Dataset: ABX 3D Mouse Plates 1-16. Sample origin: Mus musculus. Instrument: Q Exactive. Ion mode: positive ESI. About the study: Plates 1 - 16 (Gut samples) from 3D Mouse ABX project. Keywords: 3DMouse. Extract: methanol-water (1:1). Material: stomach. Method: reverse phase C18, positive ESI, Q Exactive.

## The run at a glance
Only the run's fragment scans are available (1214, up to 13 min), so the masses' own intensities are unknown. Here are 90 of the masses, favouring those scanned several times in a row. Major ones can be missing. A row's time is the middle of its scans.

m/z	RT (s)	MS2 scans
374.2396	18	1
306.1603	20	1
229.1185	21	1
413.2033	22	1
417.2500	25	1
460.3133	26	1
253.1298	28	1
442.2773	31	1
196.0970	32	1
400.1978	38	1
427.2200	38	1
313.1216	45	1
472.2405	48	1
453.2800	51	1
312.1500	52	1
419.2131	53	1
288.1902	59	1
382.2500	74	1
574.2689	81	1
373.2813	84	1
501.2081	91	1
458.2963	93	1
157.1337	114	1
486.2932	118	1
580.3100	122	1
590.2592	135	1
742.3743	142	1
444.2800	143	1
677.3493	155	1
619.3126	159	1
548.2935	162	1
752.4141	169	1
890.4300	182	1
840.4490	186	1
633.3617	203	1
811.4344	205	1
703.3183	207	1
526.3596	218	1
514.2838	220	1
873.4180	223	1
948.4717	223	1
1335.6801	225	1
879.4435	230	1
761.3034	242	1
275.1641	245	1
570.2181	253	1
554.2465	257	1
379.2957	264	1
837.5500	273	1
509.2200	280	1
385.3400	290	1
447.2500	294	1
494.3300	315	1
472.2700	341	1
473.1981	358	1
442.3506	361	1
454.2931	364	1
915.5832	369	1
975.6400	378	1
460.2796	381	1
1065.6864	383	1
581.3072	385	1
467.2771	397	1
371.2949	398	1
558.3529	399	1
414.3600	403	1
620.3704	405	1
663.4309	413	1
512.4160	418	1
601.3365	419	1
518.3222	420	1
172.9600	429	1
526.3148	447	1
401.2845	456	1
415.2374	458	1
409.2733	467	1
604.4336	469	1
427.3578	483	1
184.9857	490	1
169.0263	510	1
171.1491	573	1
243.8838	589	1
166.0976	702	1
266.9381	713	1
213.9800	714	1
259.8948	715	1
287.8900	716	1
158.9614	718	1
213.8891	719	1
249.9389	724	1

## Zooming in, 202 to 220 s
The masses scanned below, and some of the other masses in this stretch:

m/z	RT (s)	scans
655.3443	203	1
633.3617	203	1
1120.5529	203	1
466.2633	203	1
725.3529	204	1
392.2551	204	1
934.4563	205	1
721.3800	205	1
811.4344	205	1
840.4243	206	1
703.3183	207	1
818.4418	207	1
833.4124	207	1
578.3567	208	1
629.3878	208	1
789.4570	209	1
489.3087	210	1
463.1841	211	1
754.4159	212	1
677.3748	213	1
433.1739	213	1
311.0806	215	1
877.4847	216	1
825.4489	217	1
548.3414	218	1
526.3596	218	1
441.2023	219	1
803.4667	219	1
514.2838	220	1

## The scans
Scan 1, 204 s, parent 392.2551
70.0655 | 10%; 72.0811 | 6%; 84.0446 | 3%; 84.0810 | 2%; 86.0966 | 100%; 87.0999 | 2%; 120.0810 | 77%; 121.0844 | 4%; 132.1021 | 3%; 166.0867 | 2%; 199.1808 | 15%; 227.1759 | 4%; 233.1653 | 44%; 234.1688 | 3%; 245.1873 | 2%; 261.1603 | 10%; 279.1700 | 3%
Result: C21H34N3O4+; most likely C21H33N3O4 as [M+H]+. No structure assigned. Confidence 0.97. Likely class: Polypeptides.
Structure candidates for C21H33N3O4 [M+H]+, most likely first: Leu-Leu-Phe, CC(C)CC(N)C(=O)NC(CC(C)C)C(=O)NC(Cc1ccccc1)C(=O)O, p=14%; Ile-Leu-Phe, CCC(C)C(N)C(=O)NC(CC(C)C)C(=O)NC(Cc1ccccc1)C(=O)O, p=5%; Ile-Ile-Phe, CCC(C)C(N)C(=O)NC(C(=O)NC(Cc1ccccc1)C(=O)O)C(C)CC, p=4%; Leu-Ile-Phe, CCC(C)C(NC(=O)C(N)CC(C)C)C(=O)NC(Cc1ccccc1)C(=O)O, p=3%; none of these, p=74%

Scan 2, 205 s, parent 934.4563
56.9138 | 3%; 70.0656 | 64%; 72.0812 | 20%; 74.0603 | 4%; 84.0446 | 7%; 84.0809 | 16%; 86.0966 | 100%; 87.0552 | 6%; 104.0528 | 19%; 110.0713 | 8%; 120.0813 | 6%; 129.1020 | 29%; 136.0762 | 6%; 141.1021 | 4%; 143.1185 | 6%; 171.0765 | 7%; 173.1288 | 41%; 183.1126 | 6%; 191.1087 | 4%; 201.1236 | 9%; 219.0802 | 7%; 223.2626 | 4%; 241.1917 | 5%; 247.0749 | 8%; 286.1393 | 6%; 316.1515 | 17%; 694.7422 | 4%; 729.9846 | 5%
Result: Small ions: 173.1288 C8H17N2O2+, 86.0966 C5H12N+, 84.0809 C5H10N+, 72.0812 C4H10N+, 70.0656 C4H8N+.

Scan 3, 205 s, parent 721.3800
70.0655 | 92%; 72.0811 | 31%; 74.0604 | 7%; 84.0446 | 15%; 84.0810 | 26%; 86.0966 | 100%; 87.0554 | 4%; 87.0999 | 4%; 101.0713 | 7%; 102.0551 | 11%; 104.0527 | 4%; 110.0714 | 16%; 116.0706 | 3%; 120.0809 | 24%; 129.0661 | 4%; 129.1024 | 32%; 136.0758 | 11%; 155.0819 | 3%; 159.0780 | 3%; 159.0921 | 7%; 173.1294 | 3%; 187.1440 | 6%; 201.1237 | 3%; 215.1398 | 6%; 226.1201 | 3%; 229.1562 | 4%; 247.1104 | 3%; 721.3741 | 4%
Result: Small ions: 120.0809 C8H10N+, 86.0966 C5H12N+, 84.0810 C5H10N+, 72.0811 C4H10N+, 70.0655 C4H8N+.

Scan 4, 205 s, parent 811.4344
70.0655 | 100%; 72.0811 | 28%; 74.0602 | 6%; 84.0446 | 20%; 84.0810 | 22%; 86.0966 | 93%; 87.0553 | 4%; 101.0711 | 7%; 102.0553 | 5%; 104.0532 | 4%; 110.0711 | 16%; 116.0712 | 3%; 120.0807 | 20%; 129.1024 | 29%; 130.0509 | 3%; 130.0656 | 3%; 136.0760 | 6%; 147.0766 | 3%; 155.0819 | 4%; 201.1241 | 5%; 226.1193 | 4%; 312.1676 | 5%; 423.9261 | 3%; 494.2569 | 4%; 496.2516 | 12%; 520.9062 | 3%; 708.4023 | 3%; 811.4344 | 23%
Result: C38H60N8NaO10+; most likely C38H60N8O10 as [M+Na]+. No structure assigned. Another ion of the same compound would help confirm this. Confidence 0.75.

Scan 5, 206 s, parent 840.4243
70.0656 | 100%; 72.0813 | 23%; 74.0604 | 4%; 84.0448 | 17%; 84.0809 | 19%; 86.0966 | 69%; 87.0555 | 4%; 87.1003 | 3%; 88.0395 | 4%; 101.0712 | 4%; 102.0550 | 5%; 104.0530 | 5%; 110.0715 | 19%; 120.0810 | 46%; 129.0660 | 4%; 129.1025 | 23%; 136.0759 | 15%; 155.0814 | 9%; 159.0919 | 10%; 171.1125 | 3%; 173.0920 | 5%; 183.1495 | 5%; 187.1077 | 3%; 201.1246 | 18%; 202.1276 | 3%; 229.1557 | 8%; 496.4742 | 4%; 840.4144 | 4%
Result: Small ions: 120.0810 C8H10N+, 86.0966 C5H12N+, 84.0809 C5H10N+, 72.0813 C4H10N+, 70.0656 C4H8N+.

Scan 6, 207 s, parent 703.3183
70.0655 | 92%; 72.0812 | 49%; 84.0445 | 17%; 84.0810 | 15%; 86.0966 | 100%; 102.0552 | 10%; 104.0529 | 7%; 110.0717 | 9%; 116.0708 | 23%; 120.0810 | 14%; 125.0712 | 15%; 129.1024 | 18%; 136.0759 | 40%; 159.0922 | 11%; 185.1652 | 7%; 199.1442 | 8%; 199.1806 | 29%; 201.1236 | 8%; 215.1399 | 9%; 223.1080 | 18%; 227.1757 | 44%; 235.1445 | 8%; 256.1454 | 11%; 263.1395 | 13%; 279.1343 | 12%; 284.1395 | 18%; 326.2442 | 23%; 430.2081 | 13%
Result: Tentative formulas, best first: C34H47N4O12+, score 0.14. Small ions: 136.0759 C8H10NO+, 116.0708 C5H10NO2+, 86.0966 C5H12N+, 72.0812 C4H10N+, 70.0655 C4H8N+.

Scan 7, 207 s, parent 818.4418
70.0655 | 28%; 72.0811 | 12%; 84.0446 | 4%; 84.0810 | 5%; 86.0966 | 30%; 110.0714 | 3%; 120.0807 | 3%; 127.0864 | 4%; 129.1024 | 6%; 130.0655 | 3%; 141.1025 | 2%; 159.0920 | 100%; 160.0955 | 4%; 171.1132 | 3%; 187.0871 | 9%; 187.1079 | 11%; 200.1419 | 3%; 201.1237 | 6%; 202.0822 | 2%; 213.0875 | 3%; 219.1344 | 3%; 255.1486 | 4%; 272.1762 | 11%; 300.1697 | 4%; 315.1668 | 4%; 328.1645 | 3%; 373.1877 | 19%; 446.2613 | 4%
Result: Best ion formula, uncertain: C38H60N9O11+. Confidence 0.53.

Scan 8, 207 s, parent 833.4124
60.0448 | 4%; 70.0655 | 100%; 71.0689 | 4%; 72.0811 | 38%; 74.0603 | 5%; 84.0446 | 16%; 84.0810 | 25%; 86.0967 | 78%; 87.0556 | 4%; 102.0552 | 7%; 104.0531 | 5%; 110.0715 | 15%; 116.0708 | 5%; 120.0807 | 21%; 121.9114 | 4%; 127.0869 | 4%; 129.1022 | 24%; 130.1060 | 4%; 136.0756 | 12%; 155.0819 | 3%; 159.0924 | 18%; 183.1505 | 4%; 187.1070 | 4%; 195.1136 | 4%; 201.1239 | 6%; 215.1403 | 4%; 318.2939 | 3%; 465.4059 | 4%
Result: Small ions: 120.0807 C8H10N+, 86.0967 C5H12N+, 84.0810 C5H10N+, 72.0811 C4H10N+, 70.0655 C4H8N+.

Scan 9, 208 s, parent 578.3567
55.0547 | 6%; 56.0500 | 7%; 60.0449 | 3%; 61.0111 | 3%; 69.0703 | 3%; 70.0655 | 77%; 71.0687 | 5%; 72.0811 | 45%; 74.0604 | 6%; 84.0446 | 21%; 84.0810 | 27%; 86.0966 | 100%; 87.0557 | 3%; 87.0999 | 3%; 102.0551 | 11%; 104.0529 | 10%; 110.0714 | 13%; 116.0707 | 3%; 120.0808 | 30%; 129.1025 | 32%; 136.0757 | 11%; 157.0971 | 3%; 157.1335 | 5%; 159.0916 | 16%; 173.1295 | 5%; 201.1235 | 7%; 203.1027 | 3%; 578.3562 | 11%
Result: Tentative formulas, best first: C29H48N5O7+, score 0.08. Small ions: 120.0808 C8H10N+, 86.0966 C5H12N+, 84.0810 C5H10N+, 72.0811 C4H10N+, 70.0655 C4H8N+.

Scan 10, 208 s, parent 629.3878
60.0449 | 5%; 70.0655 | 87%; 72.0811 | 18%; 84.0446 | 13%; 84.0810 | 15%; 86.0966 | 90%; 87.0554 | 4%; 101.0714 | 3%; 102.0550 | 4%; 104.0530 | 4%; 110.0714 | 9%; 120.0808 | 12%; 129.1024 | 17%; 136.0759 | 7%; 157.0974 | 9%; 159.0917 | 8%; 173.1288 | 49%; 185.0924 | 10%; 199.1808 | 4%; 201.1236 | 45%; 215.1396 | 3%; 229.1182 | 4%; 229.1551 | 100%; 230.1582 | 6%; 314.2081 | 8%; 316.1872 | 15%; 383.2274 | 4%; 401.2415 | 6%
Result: C29H53N6O9+; most likely C29H52N6O9 as [M+H]+. No structure assigned. Confidence 0.80.

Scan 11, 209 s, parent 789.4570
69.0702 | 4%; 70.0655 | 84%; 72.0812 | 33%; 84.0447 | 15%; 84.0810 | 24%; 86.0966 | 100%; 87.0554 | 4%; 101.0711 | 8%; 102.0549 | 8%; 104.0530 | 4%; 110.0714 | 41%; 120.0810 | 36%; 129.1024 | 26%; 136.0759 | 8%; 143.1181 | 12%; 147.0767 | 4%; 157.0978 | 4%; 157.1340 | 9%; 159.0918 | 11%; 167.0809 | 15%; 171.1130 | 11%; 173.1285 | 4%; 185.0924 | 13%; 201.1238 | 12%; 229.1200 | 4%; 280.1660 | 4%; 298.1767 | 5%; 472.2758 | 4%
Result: Small ions: 120.0810 C8H10N+, 110.0714 C5H8N3+, 86.0966 C5H12N+, 72.0812 C4H10N+, 70.0655 C4H8N+.

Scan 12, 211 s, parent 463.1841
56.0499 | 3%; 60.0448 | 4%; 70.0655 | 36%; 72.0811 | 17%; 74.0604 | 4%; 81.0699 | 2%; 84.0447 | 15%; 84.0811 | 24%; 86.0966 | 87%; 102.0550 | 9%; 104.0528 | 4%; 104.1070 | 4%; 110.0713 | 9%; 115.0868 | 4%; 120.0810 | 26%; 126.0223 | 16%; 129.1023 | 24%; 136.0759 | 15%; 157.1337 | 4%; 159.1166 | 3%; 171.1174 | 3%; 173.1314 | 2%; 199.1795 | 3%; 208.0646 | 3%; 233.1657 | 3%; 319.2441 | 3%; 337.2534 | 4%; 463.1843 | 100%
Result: Tentatively Diferuloyl putrescine, COc1cc(C=CC(=O)NCCCCNC(=O)C=Cc2ccc(O)c(OC)c2)ccc1O (C24H28N2O6, [M+Na]+). Confidence 0.65. Likely class: Cinnamic acids and derivatives.
Structure candidates for C24H28N2O6 [M+Na]+, most likely first: Diferuloyl putrescine, COc1cc(C=CC(=O)NCCCCNC(=O)C=Cc2ccc(O)c(OC)c2)ccc1O, p=65%; COc1ccc(C=CC(=O)NCCCCNC(=O)C=Cc2ccc(OC)c(O)c2)cc1O, p=5%; none of these, p=30%

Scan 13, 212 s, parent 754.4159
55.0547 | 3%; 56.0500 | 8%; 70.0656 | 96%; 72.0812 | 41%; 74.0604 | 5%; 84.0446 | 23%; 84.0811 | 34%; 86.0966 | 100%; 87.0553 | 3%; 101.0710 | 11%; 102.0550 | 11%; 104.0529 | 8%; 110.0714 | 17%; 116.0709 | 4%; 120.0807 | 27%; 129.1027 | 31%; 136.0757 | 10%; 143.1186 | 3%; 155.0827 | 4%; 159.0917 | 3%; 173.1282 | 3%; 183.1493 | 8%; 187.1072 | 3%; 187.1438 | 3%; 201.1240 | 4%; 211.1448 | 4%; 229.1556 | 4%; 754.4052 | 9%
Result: Small ions: 120.0807 C8H10N+, 86.0966 C5H12N+, 84.0811 C5H10N+, 72.0812 C4H10N+, 70.0656 C4H8N+.

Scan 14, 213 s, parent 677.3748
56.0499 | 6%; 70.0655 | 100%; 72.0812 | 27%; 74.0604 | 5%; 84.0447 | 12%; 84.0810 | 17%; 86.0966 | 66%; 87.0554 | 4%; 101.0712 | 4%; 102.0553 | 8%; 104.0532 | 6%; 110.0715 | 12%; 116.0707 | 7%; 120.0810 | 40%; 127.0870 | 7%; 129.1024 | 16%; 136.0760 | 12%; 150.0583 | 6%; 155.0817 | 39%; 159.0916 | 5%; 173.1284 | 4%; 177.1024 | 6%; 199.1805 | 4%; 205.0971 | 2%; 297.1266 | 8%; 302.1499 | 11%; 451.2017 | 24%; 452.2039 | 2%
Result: Small ions: 155.0817 C7H11N2O2+, 120.0810 C8H10N+, 86.0966 C5H12N+, 72.0812 C4H10N+, 70.0655 C4H8N+.

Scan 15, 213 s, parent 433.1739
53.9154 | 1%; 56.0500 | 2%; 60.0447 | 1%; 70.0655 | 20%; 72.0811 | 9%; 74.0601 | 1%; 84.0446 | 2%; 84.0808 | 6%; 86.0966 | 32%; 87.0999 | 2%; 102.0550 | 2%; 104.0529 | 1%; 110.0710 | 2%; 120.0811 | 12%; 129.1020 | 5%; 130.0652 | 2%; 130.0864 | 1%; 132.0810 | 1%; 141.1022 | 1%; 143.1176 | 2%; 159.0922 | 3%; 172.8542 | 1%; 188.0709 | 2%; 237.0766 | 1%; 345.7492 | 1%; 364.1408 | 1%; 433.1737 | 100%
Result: Best ion formula, uncertain: C23H26N2NaO5+. Confidence 0.70.

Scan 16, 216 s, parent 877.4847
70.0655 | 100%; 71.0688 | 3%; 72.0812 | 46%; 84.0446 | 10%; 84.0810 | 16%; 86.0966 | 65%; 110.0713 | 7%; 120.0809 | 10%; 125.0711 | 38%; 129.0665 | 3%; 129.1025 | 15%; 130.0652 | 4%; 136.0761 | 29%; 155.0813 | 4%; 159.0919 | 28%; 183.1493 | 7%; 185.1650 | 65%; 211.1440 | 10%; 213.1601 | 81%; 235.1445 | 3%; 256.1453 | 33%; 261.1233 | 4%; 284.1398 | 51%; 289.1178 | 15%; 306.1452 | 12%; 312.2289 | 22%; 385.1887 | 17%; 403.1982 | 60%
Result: [M+H]+ of C45H64N8O10; probably Spinorphin, CC(C)CC(N)C(=O)NC(C(=O)NC(C(=O)NC(Cc1ccc(O)cc1)C(=O)N1CCCC1C(=O)NC(Cc1c[nH]c2ccccc12)C(=O)NC(C(=O)O)C(C)O)C(C)C)C(C)C or a near isomer. Confidence 0.72. Likely class: Polypeptides.

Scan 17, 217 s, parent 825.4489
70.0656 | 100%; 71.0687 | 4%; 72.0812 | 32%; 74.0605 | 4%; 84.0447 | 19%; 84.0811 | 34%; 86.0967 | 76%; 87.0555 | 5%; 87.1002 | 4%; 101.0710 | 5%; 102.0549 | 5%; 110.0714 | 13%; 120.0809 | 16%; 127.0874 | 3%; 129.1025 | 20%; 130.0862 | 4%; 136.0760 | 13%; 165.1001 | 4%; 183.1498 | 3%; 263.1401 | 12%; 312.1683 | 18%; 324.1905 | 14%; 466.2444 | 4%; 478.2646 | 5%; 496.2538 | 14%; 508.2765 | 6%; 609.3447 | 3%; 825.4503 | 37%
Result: Best ion formula, uncertain: C41H61N8O10+. A better scan would help confirm this. Confidence 0.70.

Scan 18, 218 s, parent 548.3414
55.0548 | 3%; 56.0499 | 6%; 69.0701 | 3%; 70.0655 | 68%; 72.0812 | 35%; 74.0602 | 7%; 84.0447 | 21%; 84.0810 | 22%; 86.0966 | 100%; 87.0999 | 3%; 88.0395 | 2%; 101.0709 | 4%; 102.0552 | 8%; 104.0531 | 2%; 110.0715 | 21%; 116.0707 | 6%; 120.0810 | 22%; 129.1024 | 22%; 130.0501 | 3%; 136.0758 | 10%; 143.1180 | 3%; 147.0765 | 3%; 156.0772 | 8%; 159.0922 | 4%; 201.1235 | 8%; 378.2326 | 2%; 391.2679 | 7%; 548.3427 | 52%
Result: Best ion formula, uncertain: C26H47N5NaO6+. Another ion of the same compound would help confirm this. Confidence 0.90.

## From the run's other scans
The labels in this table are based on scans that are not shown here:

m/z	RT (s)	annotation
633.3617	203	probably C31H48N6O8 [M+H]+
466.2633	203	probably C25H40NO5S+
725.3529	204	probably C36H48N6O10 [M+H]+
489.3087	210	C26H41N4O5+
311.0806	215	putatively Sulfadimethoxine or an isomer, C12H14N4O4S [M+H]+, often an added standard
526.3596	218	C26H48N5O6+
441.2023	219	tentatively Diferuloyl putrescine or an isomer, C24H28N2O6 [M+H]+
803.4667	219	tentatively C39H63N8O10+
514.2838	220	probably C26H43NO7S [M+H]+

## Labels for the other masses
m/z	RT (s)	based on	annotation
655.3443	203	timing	probably [M+Na]+ of the molecule that gives 633.3617 (C31H48N6O8)
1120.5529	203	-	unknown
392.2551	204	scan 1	probably C21H33N3O4 [M+H]+
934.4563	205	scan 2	unknown
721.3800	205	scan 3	unknown
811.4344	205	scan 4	probably C38H60N8O10 [M+Na]+
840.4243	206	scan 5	unknown
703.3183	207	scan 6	unknown
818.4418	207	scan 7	tentatively C38H60N9O11+
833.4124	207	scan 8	unknown
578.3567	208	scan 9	unknown
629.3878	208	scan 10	probably C29H52N6O9 [M+H]+
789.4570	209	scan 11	unknown
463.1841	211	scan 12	tentatively Diferuloyl putrescine, C24H28N2O6 [M+Na]+
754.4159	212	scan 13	unknown
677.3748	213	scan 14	unknown
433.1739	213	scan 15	tentatively C23H26N2NaO5+
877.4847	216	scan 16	likely Spinorphin or an isomer, C45H64N8O10 [M+H]+
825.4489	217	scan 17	tentatively C41H61N8O10+
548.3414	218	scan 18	tentatively C26H47N5NaO6+

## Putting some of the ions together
- At 203 s, 2 masses probably come from one molecule, C31H48N6O8: 633.3617 [M+H]+ and 655.3443 [M+Na]+.